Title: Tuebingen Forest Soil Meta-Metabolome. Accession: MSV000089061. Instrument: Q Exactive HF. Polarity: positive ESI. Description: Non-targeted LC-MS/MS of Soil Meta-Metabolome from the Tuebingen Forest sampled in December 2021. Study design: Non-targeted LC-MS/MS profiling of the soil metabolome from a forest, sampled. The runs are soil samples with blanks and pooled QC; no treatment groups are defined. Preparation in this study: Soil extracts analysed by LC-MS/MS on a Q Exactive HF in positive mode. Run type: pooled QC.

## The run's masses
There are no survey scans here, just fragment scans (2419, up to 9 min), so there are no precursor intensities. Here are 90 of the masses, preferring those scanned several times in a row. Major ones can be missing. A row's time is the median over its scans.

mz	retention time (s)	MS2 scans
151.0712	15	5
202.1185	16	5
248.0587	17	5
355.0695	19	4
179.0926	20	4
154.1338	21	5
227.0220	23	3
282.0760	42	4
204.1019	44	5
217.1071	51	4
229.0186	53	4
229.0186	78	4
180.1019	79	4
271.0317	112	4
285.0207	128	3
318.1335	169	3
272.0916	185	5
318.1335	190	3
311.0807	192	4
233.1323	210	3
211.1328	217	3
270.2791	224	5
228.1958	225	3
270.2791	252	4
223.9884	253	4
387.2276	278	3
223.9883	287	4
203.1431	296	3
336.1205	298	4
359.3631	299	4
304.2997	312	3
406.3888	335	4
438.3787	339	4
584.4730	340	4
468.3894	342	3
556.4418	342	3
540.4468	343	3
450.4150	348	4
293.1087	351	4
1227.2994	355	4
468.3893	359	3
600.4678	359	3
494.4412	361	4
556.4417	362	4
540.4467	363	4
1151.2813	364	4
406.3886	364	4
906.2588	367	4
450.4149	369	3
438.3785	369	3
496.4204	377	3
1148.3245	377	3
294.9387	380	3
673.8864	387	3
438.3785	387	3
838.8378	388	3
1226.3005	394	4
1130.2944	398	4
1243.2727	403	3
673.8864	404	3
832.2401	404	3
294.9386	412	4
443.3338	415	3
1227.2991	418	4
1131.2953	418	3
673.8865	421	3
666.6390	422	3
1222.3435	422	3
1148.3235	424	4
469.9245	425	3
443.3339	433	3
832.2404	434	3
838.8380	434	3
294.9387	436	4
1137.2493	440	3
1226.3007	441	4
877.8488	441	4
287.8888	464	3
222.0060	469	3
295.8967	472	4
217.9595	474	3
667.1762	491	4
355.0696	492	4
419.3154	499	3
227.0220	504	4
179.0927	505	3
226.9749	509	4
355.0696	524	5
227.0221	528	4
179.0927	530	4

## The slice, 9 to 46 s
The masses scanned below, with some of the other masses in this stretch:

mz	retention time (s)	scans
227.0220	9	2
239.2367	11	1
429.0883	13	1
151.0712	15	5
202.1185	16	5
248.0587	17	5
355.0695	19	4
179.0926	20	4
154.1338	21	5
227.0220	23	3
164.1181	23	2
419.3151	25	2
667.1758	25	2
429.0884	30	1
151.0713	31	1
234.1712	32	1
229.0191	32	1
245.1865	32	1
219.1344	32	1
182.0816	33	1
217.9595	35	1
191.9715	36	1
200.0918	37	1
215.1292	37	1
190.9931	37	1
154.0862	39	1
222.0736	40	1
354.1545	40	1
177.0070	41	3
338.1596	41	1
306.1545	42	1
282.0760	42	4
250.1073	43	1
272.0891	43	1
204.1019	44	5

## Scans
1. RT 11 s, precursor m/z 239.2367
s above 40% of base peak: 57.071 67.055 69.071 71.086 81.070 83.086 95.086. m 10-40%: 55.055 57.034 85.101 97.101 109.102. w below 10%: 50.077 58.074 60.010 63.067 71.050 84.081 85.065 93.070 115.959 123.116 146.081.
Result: The ion is C16H31O+. (p = 1.00).
Fragment ions:
- 55.055 C4H7+
- 57.034 C3H5O+
- 57.071 C4H9+
- 67.055 C5H7+
- 69.071 C5H9+
- 71.050 C4H7O+
- 71.086 C5H11+
- 81.070 C6H9+
- 83.086 C6H11+
- 85.065 C5H9O+
- 85.101 C6H13+
- 93.070 C7H9+
- 95.086 C7H11+
- 97.101 C7H13+
- 109.102 C8H13+
- 123.116 C9H15+

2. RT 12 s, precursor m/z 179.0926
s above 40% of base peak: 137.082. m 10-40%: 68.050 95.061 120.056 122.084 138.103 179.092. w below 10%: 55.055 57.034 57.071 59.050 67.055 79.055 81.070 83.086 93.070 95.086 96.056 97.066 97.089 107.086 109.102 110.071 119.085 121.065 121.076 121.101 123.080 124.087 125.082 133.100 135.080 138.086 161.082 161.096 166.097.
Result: Ion C8H11N4O+, likely [M+H]+ of C8H10N4O; structure open. (p = 0.80).
Fragment ions:
- 55.055 C4H7+
- 57.071 C4H9+
- 67.055 C5H7+
- 68.050 C4H6N+
- 79.055 C6H7+
- 81.070 C6H9+ (C2H2N4O lost)
- 83.086 C6H11+ (C2N4O lost)
- 95.061 C5H7N2+ (C3H4N2O lost)
- 110.071 C5H8N3+ (C3H3NO lost)
- 120.056 C6H6N3+ (C2H5NO lost)
- 121.076 C7H9N2+ (CH2N2O lost)
- 122.084 C7H10N2+•
- 125.082 C5H9N4+ (C3H2O lost)
- 137.082 C6H9N4+ (C2H2O lost)
- 161.082 C8H9N4+ (H2O lost)
- 179.092 C8H11N4O+ (precursor)

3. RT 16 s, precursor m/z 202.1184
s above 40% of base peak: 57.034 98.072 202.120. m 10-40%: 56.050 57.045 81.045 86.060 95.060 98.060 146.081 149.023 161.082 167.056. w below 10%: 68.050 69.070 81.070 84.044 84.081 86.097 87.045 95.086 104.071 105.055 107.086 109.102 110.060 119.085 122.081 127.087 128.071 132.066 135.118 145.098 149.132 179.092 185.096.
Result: Best ion formula, uncertain: C8H16N3O3+. (p = 0.79).
Fragment ions:
- 56.050 C3H6N+
- 57.034 C3H5O+
- 57.045 C2H5N2+
- 68.050 C4H6N+
- 69.070 C5H9+
- 81.045 C4H5N2+
- 81.070 C6H9+
- 84.044 C4H6NO+
- 84.081 C5H10N+
- 86.060 C4H8NO+
- 86.097 C5H12N+
- 87.045 C4H7O2+
- 95.060 C5H7N2+
- 95.086 C7H11+
- 98.060 C5H8NO+
- 98.072 C4H8N3+
- 104.071 C4H10NO2+ (C4H6N2O lost)
- 105.055 C4H9O3+ (C4H7N3 lost)
- 110.060 C6H8NO+ (C2H8N2O2 lost)
- 122.081 C4H12NO3+ (C4H4N2 lost)
- 127.087 C6H11N2O+ (C2H5NO2 lost)
- 128.071 C6H10NO2+ (C2H6N2O lost)
- 132.066 C5H10NO3+ (C3H6N2 lost)
- 145.098 C6H13N2O2+ (C2H3NO lost)
- 146.081 C6H12NO3+ (C2H4N2 lost)
- 202.120 C8H16N3O3+ (precursor)

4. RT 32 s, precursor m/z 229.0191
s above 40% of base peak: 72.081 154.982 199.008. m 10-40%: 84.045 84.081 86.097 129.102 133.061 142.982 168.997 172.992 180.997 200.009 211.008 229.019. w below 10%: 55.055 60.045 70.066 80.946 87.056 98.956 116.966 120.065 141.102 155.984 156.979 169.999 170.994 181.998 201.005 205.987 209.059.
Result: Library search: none. Formula: undetermined. Mass differences fit C2H4O2 to 168.997.

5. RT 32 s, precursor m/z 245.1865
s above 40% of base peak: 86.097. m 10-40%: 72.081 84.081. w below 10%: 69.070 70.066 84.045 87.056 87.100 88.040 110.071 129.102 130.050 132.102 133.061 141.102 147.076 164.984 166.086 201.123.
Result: C12H24N2O3, [M+H]+: H-Leu-Ile-OH or an isomer (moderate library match). CCC(C)C(NC(=O)C(N)CC(C)C)C(=O)O.
Fragment ions:
- 69.070 C5H9+
- 70.066 C4H8N+
- 72.081 C4H10N+
- 84.081 C5H10N+
- 86.097 C5H12N+
- 129.102 C6H13N2O+
- 132.102 C6H14NO2+

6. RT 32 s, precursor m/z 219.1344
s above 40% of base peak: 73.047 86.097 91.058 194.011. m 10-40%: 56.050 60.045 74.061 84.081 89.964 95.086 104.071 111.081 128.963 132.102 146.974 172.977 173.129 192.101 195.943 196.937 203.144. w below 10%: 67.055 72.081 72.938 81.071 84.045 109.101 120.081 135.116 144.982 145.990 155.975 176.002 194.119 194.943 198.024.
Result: The ion is C9H19N2O4+. A better scan would help confirm this. Some main peaks are unassigned, so the spectrum may be mixed.

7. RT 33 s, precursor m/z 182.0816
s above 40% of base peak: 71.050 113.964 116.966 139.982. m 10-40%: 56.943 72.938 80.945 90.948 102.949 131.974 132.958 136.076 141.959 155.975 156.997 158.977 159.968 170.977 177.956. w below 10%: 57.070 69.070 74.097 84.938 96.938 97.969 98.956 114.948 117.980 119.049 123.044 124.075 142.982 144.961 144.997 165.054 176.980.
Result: Best ion formula, uncertain: C9H12NO3+. This ion alone may not settle the call. Some main peaks are unassigned, so the spectrum may be mixed.

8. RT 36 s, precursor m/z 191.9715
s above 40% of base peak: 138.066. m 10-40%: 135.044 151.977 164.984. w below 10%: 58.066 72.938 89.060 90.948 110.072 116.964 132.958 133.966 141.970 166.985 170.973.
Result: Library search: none. Formula: undetermined.

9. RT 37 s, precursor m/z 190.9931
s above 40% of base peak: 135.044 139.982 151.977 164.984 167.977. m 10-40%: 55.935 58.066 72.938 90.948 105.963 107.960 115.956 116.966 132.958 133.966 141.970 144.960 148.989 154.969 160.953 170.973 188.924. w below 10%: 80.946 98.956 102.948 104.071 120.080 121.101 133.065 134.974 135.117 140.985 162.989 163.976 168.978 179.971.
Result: Reads as inorganic or metal-containing ion. (p = 0.80)

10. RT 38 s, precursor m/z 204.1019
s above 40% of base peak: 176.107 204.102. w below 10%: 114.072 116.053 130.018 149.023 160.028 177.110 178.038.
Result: The ion is C12H14NO2+. (p = 0.97).
Fragment ions:
- 176.107 C11H14NO+ (CO lost)
- 204.102 C12H14NO2+ (precursor)

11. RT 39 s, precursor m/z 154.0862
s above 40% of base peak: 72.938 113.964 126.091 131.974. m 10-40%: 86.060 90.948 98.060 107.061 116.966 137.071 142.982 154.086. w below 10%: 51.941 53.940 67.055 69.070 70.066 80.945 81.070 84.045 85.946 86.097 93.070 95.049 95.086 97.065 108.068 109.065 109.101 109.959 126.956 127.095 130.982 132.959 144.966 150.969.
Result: Best ion formula, uncertain: C8H12NO2+. Possibly formed in the source. Some main peaks are unassigned, so the spectrum may be mixed.

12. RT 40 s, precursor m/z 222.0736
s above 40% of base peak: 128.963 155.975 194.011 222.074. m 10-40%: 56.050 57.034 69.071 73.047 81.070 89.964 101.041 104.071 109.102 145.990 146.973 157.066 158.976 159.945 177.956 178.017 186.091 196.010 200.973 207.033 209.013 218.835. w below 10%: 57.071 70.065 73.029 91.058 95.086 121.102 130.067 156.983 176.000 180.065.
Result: Best ion formula, uncertain: C9H13NNaO4+. This ion alone may not settle the call. Some main peaks are unassigned, so the spectrum may be mixed.

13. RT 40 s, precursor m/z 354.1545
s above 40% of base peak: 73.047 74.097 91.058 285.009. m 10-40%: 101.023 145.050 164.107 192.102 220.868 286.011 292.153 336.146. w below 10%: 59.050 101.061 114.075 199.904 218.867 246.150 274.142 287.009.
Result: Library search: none. Formula: undetermined. Mass differences fit H2O to 336.146, C6H10O5 to 192.102. Low-mass fragments fit 164.107 C10H14NO+, 145.050 C6H9O4+, 101.023 C4H5O3+, 74.097 C4H12N+, 59.050 C3H7O+.

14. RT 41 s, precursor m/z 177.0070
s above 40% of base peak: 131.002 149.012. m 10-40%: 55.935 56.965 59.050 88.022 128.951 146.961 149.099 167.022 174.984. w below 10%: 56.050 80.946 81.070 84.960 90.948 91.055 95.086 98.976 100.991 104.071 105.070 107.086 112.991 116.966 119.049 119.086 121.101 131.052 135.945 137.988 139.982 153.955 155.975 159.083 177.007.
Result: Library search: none. Formula: undetermined. Mass differences fit CO to 149.012, CH2O2 to 131.002.

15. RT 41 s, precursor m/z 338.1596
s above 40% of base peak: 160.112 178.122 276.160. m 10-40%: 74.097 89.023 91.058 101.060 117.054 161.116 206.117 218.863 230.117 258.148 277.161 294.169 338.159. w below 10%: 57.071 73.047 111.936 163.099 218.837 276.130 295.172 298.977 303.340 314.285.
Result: Ion C17H24NO6+, likely [M+H]+ of C17H23NO6; structure open. (p = 0.71).
Fragment ions:
- 57.071 C4H9+
- 74.097 C4H12N+
- 89.023 C3H5O3+
- 101.060 C5H9O2+
- 117.054 C5H9O3+
- 160.112 C11H14N+
- 178.122 C11H16NO+
- 276.160 C16H22NO3+ (CH2O3 lost)
- 338.159 C17H24NO6+ (precursor)

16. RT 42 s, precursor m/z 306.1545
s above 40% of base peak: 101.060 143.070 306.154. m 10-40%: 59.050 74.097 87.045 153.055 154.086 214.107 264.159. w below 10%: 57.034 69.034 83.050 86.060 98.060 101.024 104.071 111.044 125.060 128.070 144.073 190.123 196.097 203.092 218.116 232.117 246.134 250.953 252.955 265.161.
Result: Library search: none. Tentative formulas, best first: C13H24NO7+, score 0.59. If C13H24NO7+: fragments: 246.134 C11H20NO5+, 214.107 C10H16NO4+, 203.092 C9H15O5+, 196.097 C10H14NO3+, 190.123 C12H16NO+, 154.086 C8H12NO2+, 153.055 C8H9O3+, 143.070 C7H11O3+, 125.060 C7H9O2+, 111.044 C6H7O2+, 101.060 C5H9O2+, 101.024 C4H5O3+, 87.045 C4H7O2+, 83.050 C5H7O+, 69.034 C4H5O+, 59.050 C3H7O+, 57.034 C3H5O+.

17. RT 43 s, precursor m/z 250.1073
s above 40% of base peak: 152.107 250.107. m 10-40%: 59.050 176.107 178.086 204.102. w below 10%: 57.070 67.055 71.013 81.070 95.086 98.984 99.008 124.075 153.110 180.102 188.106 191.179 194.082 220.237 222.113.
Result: The ion is C13H16NO4+. (p = 0.99).
Fragment ions:
- 57.070 C4H9+
- 59.050 C3H7O+
- 95.086 C7H11+
- 99.008 C4H3O3+
- 152.107 C9H14NO+ (C4H2O3 lost)
- 176.107 C11H14NO+ (C2H2O3 lost)
- 178.086 C10H12NO2+ (C3H4O2 lost)
- 180.102 C10H14NO2+ (C3H2O2 lost)
- 204.102 C12H14NO2+ (CH2O2 lost)
- 222.113 C12H16NO3+ (CO lost)
- 250.107 C13H16NO4+ (precursor)

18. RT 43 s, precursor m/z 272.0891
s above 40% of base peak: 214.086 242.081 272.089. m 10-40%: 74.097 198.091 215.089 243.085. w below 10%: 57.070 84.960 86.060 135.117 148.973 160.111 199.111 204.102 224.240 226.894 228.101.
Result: The ion is C13H15NNaO4+. This ion alone may not settle the call.

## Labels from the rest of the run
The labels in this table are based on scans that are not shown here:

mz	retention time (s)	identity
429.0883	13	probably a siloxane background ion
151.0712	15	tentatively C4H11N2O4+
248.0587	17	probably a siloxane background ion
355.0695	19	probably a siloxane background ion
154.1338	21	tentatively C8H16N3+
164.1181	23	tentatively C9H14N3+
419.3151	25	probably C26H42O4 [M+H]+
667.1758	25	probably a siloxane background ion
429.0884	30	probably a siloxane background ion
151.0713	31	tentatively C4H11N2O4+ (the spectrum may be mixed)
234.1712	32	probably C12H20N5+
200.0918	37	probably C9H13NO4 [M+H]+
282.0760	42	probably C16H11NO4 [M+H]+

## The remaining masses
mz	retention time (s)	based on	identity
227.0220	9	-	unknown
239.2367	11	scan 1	C16H31O+
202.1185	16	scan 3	tentatively C8H16N3O3+
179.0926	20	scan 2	probably C8H10N4O [M+H]+
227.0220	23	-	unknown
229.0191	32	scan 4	unknown
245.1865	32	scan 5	tentatively H-Leu-Ile-OH or an isomer, C12H24N2O3 [M+H]+
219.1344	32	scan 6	probably C9H19N2O4+ (the spectrum may be mixed)
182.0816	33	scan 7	tentatively C9H12NO3+ (the spectrum may be mixed)
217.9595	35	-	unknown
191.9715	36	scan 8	unknown
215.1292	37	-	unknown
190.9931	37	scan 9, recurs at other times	probably an inorganic or metal-containing ion (perhaps background, or a peak's tail)
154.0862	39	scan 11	tentatively C8H12NO2+ (the spectrum may be mixed)
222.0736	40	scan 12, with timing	probably [M+Na]+ of the molecule that gives 200.0918 (C9H13NO4)
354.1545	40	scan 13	unknown
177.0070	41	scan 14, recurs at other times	unknown (perhaps background, or a peak's tail)
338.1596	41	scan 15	probably C17H23NO6 [M+H]+
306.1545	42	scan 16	unknown
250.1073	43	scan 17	C13H16NO4+
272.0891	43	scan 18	probably C13H15NNaO4+
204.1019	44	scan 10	C12H14NO2+

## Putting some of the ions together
- At 37 s, 2 masses probably come from one molecule, C9H13NO4: 200.0918 [M+H]+ and 222.0736 [M+Na]+.